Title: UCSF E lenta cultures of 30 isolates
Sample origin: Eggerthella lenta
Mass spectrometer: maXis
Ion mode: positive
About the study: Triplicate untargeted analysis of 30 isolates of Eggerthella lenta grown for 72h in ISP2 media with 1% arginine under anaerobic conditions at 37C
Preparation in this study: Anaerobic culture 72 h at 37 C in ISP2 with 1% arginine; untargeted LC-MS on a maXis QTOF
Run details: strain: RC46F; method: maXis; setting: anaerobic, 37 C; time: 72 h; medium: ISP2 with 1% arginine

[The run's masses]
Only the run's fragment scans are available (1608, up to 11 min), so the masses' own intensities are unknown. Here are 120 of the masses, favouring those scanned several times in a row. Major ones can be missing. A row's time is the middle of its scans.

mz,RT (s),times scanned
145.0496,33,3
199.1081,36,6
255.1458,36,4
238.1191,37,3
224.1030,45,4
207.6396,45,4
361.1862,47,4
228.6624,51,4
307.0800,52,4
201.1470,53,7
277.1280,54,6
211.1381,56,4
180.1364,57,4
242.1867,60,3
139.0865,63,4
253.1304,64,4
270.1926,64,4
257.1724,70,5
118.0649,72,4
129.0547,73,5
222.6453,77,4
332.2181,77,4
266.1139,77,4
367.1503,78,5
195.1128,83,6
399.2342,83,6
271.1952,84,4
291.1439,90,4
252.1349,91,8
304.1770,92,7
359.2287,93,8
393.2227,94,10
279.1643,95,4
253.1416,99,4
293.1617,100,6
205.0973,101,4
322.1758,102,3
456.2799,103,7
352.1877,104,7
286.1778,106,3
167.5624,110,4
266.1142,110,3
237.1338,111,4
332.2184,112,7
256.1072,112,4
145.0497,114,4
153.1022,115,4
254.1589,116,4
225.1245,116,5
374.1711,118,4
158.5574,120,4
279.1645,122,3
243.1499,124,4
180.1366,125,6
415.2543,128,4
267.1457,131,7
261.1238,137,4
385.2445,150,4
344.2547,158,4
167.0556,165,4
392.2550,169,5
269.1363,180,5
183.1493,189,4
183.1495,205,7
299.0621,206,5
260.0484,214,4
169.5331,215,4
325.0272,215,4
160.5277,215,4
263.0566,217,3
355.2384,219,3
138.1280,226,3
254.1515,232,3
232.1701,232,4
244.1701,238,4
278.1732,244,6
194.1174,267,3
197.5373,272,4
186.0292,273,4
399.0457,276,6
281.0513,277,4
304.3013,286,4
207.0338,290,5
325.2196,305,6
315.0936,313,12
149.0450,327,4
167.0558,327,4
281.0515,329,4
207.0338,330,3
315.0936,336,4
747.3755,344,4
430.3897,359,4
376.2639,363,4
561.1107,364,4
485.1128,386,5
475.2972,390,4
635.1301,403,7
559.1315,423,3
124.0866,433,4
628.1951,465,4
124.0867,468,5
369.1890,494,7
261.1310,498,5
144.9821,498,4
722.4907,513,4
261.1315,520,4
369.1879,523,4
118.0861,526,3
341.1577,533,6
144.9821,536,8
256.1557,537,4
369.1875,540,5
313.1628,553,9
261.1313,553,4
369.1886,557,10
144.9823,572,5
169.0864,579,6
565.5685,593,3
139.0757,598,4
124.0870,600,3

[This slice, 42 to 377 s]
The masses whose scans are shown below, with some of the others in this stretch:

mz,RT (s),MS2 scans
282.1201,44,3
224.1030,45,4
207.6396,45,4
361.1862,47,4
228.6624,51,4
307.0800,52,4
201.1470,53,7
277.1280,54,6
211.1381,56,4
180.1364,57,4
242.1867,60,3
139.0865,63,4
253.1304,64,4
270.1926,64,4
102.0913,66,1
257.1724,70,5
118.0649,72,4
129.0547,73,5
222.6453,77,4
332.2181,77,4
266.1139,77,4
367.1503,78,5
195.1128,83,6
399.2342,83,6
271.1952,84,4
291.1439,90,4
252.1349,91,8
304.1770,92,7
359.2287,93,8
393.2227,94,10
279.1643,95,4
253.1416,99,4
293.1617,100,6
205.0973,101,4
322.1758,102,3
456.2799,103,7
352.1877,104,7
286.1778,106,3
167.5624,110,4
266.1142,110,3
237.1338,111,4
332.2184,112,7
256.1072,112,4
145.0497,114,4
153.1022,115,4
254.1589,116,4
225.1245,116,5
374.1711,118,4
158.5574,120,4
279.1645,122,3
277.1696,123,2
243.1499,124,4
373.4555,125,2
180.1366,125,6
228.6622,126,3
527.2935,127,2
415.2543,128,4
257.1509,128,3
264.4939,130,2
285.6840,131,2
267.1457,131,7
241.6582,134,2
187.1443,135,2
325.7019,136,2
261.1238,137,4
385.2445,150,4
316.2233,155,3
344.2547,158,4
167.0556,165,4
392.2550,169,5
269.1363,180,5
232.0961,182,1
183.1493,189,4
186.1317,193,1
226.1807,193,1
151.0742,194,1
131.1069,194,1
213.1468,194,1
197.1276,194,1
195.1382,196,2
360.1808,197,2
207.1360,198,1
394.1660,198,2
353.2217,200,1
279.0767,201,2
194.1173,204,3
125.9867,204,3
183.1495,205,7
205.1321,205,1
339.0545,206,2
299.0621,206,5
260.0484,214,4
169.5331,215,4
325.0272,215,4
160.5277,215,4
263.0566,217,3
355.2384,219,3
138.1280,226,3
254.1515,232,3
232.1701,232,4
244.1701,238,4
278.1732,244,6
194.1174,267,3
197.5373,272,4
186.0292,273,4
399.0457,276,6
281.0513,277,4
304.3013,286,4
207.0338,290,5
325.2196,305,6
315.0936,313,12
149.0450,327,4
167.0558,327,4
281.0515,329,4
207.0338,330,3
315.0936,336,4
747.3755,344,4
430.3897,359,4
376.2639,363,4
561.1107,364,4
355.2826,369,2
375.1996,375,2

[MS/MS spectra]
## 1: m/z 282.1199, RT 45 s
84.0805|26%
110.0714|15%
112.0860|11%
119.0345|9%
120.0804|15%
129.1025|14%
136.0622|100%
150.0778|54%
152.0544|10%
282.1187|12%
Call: Losses from the precursor: C5H8O4 to 150.0778, C6H10O4 to 136.0622. Tentative composition C11H16N5O4+.

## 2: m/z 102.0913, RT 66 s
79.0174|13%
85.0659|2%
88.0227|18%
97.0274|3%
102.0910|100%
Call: Tentative composition C5H12NO+. This spectrum alone may not be enough to confirm it.

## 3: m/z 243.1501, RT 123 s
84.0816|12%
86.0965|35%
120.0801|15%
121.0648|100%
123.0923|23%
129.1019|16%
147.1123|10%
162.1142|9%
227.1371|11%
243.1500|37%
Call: Tentative composition C15H19N2O+.

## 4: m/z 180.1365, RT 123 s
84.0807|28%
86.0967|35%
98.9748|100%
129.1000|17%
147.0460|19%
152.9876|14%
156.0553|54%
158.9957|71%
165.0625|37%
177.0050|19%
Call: By mass alone: 86.0967 C5H12N+, 84.0807 C5H10N+. Commonly read as 86.0967 (leucine or isoleucine immonium), 84.0807 (lysine or pipecolate immonium), though other structures fit. No confident formula. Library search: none.

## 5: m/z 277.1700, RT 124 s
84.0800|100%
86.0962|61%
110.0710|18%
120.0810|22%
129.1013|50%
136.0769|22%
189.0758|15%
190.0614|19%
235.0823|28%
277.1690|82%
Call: By mass alone: 120.0810 C8H10N+, 86.0962 C5H12N+, 84.0800 C5H10N+. Commonly read as 120.0810 (phenylalanine immonium), 86.0962 (leucine or isoleucine immonium), 84.0800 (lysine or pipecolate immonium), though other structures fit. No confident formula. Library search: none.

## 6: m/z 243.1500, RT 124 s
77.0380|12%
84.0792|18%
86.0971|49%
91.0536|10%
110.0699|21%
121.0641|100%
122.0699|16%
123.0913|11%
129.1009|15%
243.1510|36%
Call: Tentative composition C15H19N2O+.

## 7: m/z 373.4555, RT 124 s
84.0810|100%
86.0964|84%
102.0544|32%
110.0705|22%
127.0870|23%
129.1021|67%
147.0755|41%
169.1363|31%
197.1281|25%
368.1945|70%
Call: By mass alone: 102.0544 C4H8NO2+, 86.0964 C5H12N+, 84.0810 C5H10N+. Commonly read as 86.0964 (leucine or isoleucine immonium), 84.0810 (lysine or pipecolate immonium), though other structures fit. No confident formula. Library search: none.

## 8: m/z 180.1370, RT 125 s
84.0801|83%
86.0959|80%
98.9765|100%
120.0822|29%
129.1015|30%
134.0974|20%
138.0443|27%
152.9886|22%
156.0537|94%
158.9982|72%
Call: By mass alone: 134.0974 C9H12N+, 86.0959 C5H12N+, 84.0801 C5H10N+. Commonly read as 86.0959 (leucine or isoleucine immonium), 84.0801 (lysine or pipecolate immonium), though other structures fit. No confident formula. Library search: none.

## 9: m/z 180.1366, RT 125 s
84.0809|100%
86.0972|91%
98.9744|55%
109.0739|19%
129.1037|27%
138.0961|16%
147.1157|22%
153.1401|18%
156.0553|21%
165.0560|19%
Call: By mass alone: 86.0972 C5H12N+, 84.0809 C5H10N+. Commonly read as 86.0972 (leucine or isoleucine immonium), 84.0809 (lysine or pipecolate immonium), though other structures fit. No confident formula. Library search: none.

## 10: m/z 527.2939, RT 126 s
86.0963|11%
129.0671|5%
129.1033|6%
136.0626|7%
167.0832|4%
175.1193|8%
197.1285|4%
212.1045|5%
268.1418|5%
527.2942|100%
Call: By mass alone: 129.1033 C6H13N2O+, 86.0963 C5H12N+. Commonly read as 86.0963 (leucine or isoleucine immonium), though other structures fit. No confident formula. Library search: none.

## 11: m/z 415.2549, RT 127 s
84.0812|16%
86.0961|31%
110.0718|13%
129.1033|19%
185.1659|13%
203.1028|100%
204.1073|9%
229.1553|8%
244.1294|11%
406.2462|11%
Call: Tentative composition C19H35N4O6+. A better scan would help confirm this.

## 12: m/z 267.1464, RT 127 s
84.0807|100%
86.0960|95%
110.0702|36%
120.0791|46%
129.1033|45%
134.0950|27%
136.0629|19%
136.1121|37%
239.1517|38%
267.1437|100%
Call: Losses from the precursor: CO to 239.1517. Tentative composition C12H19N4O3+. A better scan would help confirm this.

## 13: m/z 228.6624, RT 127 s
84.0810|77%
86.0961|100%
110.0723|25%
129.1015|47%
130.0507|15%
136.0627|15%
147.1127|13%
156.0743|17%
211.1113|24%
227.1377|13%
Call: No confident formula. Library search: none.

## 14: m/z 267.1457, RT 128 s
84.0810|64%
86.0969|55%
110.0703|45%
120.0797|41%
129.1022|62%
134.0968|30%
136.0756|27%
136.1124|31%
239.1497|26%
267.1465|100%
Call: Losses from the precursor: CO to 239.1497. Tentative composition C12H19N4O3+.

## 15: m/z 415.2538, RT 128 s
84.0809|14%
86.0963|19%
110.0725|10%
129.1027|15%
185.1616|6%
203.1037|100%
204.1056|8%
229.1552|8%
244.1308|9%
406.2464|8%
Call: Tentative composition C19H35N4O6+. A better scan would help confirm this.

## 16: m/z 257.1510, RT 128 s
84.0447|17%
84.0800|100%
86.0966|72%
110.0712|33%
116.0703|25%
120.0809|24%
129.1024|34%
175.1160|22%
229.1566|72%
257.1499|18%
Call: Losses from the precursor: CO to 229.1566. Tentative composition C12H21N2O4+. A better scan would help confirm this.

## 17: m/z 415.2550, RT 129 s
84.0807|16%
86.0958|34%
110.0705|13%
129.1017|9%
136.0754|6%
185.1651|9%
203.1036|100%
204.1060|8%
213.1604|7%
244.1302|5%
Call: Tentative composition C19H35N4O6+. A better scan would help confirm this.

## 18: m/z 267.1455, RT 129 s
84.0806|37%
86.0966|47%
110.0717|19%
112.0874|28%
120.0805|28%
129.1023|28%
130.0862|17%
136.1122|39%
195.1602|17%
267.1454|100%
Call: Peaks explained: 136.1122 C9H14N+, 129.1023 C6H13N2O+, 120.0805 C8H10N+, 112.0874 C5H10N3+, 86.0966 C5H12N+, 84.0806 C5H10N+. Tentative composition C12H19N4O3+.

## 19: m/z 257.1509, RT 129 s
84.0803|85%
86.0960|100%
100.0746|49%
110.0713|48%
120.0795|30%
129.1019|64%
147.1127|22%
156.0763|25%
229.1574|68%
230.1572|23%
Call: Tentative composition C12H21N2O4+. A better scan would help confirm this.

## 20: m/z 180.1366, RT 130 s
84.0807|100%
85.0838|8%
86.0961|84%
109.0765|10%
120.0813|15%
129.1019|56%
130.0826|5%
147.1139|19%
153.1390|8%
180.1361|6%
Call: By mass alone: 120.0813 C8H10N+, 109.0765 C6H9N2+, 86.0961 C5H12N+, 84.0807 C5H10N+. Commonly read as 120.0813 (phenylalanine immonium), 86.0961 (leucine or isoleucine immonium), 84.0807 (lysine or pipecolate immonium), though other structures fit. No confident formula. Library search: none.

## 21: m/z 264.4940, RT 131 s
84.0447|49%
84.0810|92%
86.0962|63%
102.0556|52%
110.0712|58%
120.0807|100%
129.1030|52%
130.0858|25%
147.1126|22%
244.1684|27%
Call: No confident formula. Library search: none.

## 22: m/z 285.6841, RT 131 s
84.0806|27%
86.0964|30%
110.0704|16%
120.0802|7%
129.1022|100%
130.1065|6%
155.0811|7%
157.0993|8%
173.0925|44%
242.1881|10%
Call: By mass alone: 84.0806 C5H10N+. Commonly read as 84.0806 (lysine or pipecolate immonium), though other structures fit. No confident formula. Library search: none.

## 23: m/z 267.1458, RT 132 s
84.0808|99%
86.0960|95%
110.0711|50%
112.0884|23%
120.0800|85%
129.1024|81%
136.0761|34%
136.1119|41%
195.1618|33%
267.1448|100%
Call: Tentative composition C12H19N4O3+.

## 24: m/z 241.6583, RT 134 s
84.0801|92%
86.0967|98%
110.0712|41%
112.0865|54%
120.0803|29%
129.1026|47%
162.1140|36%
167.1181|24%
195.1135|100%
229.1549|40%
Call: No confident formula. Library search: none.

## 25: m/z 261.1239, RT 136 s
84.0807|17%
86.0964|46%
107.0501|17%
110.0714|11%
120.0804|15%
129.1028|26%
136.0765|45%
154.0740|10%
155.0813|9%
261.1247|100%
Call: [M+H]+ of C14H16N2O3; a weak lead is cyclo(tyrosyl-prolyl), O=C1NC(Cc2ccc(O)cc2)C(=O)N2CCCC12 or something close to it. Class: Carboxylic acids and derivatives.

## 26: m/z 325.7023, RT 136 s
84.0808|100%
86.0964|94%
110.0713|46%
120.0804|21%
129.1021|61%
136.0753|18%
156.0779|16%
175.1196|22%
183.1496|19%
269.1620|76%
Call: By mass alone: 120.0804 C8H10N+, 110.0713 C5H8N3+, 86.0964 C5H12N+, 84.0808 C5H10N+. Commonly read as 120.0804 (phenylalanine immonium), 110.0713 (histidine immonium), 86.0964 (leucine or isoleucine immonium), though other structures fit. No confident formula. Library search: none.

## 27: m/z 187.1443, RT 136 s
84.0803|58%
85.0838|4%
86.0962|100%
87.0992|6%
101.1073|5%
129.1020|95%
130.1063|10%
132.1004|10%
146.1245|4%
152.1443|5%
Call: Likely formula C9H18N2O2 ([M+H]+, ion C9H19N2O2+).

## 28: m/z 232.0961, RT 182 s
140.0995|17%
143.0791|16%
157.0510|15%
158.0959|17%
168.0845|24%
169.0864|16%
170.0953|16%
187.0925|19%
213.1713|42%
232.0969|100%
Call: Losses from the precursor: C2H2O3 to 158.0959. Tentative composition C13H14NO3+. A better scan would help confirm this.

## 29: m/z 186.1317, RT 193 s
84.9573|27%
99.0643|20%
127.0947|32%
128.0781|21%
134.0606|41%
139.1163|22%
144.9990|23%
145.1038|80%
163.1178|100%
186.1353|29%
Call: No confident formula. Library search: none.

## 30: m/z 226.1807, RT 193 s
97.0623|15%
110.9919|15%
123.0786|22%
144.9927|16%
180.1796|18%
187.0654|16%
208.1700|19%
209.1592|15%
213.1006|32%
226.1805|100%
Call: Losses from the precursor: H2O to 208.1700. Tentative composition C13H24NO2+. Some main peaks are unassigned, so the spectrum may be mixed.

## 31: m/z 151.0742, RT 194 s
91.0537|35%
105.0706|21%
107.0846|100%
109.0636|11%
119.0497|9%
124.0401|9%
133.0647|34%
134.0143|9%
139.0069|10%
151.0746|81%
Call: Losses from the precursor: H2O to 133.0647, C2H2O to 109.0636, CO2 to 107.0846, C2H4O2 to 91.0537. By mass alone: 105.0706 C8H9+, 91.0537 C7H7+. Commonly read as 91.0537 (benzyl or tropylium), though other structures fit. No confident formula. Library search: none.

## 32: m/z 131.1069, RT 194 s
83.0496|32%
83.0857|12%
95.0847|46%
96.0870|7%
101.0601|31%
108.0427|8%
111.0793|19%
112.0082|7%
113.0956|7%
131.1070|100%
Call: Losses from the precursor: H2O to 113.0956, 2 H2O to 95.0847. Likely formula C7H14O2 ([M+H]+, ion C7H15O2+). A better scan would help confirm this.
Possible structures for C7H14O2 [M+H]+ (probability): 2-(2-hydroxypropan-2-yl)-1-methylcyclopropan-1-ol, CC(C)(O)C1CC1(C)O (0.06) | 1,2-dimethylcyclopentane-1,3-diol, CC1C(O)CCC1(C)O (0.04) | 1,3-dimethylcyclopentane-1,3-diol, CC1(O)CCC(C)(O)C1 (0.04) | something else (0.86)

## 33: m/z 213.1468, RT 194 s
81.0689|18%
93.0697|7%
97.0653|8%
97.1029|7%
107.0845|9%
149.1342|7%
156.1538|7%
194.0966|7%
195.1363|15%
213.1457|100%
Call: Losses from the precursor: H2O to 195.1363. By mass alone: 93.0697 C7H9+. No confident formula. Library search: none.

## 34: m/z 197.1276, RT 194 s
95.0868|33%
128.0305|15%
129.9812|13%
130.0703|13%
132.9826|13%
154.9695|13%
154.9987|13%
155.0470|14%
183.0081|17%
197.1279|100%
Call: No confident formula. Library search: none.

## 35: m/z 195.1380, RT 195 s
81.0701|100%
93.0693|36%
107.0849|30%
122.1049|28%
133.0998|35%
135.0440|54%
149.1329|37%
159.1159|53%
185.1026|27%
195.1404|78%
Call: Losses from the precursor: 2 H2O to 159.1159, CH2O2 to 149.1329. By mass alone: 149.1329 C11H17+, 93.0693 C7H9+, 81.0701 C6H9+. No confident formula. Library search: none.

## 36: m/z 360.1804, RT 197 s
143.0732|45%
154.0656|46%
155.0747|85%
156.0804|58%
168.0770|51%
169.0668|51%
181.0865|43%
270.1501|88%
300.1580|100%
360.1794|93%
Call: Losses from the precursor: C2H4O2 to 300.1580. Tentative composition C20H26NO5+.

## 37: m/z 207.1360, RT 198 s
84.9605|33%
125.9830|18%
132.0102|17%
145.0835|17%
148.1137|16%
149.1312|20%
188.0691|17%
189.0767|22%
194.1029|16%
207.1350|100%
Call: No confident formula. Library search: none.

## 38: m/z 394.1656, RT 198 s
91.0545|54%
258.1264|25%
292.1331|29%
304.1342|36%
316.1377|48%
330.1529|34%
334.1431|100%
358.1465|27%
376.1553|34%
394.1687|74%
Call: Losses from the precursor: H2O to 376.1553, C2H4O2 to 334.1431. By mass alone: 91.0545 C7H7+. Commonly read as 91.0545 (benzyl or tropylium), though other structures fit. No confident formula. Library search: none.

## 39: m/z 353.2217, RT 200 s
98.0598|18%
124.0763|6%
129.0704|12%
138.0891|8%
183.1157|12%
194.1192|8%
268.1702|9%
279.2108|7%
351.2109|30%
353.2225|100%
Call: Tentative composition C22H29N2O2+. A better scan would help confirm this.

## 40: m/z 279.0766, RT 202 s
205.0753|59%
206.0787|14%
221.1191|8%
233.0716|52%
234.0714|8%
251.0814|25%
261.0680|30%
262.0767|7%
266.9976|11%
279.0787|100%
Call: Losses from the precursor: CO to 251.0814, CH2O2 to 233.0716, C2H2O3 to 205.0753. Likely formula C16H10N2O3 ([M+H]+, ion C16H11N2O3+).

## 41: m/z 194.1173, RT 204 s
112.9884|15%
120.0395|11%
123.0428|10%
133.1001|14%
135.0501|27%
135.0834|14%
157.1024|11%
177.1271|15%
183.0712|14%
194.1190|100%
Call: Tentative composition C11H16NO2+.

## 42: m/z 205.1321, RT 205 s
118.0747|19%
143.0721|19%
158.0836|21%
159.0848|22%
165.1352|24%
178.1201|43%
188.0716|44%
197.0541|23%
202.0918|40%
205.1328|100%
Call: Losses from the precursor: HCN to 178.1201. Tentative composition C10H18N2NaO+. Another ion of the same compound would help confirm this. Some main peaks are unassigned, so the spectrum may be mixed.

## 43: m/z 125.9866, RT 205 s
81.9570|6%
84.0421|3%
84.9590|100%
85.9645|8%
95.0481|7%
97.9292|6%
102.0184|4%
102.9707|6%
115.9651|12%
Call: Likely calcium adduct ion: CaC3H4NO2+.

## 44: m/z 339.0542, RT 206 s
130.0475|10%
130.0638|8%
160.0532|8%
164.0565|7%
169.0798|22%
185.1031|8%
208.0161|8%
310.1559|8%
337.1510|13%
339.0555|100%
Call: No confident formula. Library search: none.

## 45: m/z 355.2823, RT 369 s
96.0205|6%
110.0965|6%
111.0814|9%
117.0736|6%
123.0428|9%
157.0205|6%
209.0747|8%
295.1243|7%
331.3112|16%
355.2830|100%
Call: By mass alone: 111.0814 C7H11O+, 110.0965 C7H12N+. No confident formula. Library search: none.

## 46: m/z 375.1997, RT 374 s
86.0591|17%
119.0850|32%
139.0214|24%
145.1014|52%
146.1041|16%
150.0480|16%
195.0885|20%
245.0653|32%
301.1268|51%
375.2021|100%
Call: Tentative composition C22H31O3S+.

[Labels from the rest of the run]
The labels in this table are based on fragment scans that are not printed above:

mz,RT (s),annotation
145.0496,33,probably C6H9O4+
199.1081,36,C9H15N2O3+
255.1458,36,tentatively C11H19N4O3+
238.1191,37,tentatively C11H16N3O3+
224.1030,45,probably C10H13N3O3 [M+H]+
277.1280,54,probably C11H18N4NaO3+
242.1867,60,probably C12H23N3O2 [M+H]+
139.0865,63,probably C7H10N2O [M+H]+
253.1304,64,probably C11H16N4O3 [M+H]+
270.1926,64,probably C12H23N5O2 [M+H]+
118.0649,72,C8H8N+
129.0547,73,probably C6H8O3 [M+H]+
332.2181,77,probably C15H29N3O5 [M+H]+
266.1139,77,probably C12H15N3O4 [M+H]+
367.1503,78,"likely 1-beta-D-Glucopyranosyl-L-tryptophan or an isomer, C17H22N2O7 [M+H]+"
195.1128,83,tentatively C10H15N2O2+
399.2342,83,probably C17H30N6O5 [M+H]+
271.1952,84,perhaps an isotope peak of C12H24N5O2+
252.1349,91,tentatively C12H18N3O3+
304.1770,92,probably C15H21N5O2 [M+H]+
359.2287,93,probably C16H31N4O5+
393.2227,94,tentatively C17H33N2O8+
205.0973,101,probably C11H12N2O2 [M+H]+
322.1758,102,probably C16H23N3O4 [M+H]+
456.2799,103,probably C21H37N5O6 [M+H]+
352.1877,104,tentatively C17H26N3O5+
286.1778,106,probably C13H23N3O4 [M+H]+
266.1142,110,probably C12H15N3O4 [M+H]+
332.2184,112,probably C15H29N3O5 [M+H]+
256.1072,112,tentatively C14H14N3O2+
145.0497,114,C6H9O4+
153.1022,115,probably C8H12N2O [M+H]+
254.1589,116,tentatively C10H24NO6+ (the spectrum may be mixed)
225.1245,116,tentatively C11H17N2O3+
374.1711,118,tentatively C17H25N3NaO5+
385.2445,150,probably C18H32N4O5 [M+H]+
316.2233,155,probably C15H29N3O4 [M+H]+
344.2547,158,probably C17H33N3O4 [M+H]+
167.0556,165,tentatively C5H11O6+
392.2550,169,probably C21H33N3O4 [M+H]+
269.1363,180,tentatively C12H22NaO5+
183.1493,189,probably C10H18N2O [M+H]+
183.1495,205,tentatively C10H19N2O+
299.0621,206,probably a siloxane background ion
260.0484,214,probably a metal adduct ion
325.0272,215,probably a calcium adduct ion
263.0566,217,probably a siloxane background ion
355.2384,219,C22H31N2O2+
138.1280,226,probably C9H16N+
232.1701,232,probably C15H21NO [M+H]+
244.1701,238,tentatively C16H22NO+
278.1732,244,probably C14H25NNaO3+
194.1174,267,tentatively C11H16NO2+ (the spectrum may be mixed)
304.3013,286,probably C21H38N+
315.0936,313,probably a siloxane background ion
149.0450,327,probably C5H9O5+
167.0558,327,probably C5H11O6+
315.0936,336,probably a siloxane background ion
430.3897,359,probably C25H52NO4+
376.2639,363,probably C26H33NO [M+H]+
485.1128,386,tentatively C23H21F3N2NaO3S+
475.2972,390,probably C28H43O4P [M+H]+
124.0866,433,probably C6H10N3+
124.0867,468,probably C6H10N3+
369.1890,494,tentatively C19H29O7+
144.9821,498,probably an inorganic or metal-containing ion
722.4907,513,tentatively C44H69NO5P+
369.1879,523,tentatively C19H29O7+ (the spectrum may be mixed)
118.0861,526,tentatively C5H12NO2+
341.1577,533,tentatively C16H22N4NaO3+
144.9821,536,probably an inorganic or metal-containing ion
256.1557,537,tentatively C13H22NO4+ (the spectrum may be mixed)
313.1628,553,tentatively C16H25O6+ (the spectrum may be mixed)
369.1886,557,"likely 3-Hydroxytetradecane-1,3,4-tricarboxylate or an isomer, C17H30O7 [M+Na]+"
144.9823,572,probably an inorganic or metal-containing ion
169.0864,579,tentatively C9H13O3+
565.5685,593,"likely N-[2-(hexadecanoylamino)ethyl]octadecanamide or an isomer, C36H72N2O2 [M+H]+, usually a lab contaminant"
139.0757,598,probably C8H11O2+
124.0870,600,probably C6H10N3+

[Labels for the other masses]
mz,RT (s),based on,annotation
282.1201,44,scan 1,tentatively C11H16N5O4+
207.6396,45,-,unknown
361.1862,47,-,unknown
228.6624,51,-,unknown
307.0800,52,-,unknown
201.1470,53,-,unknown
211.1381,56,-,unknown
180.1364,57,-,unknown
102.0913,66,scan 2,tentatively C5H12NO+
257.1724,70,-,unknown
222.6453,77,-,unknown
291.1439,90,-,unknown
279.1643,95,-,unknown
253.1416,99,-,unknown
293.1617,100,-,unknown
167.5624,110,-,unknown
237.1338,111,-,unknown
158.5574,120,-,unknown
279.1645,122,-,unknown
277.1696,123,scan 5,unknown
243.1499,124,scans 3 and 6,tentatively C15H19N2O+
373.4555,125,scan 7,unknown
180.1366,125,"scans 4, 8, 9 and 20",unknown
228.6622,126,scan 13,unknown
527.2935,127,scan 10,unknown
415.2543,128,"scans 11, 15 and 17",tentatively C19H35N4O6+
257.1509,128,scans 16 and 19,tentatively C12H21N2O4+
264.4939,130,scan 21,unknown
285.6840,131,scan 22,unknown
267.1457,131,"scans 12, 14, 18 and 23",tentatively C12H19N4O3+
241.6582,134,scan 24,unknown
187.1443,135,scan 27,probably C9H18N2O2 [M+H]+
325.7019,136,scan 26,unknown
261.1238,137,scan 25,"tentatively cyclo(tyrosyl-prolyl) or an isomer, C14H16N2O3 [M+H]+"
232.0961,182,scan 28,tentatively C13H14NO3+
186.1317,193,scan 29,unknown
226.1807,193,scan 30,tentatively C13H24NO2+ (the spectrum may be mixed)
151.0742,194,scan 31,unknown
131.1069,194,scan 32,probably C7H14O2 [M+H]+
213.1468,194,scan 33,unknown
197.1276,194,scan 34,unknown
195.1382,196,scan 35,unknown
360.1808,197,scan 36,tentatively C20H26NO5+
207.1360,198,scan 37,unknown
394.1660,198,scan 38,unknown
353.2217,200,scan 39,tentatively C22H29N2O2+
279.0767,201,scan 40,probably C16H10N2O3 [M+H]+
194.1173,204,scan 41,tentatively C11H16NO2+
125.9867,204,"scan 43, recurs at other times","probably a calcium adduct ion (perhaps background, or a peak's tail)"
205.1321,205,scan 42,tentatively C10H18N2NaO+ (the spectrum may be mixed)
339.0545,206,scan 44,unknown
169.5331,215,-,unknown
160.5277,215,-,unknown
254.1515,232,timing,probably [M+Na]+ of the molecule that gives 232.1701 (C15H21NO)
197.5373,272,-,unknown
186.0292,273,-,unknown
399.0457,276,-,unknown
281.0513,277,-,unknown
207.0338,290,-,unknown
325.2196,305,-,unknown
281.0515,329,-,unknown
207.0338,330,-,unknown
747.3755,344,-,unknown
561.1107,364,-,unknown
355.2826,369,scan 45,unknown
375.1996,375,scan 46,tentatively C22H31O3S+
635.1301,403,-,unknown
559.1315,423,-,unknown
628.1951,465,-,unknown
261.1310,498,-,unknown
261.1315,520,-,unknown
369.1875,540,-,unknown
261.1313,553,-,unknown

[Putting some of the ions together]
- At 232 s, 2 masses probably come from one molecule, C15H21NO: 232.1701 [M+H]+ and 254.1515 [M+Na]+.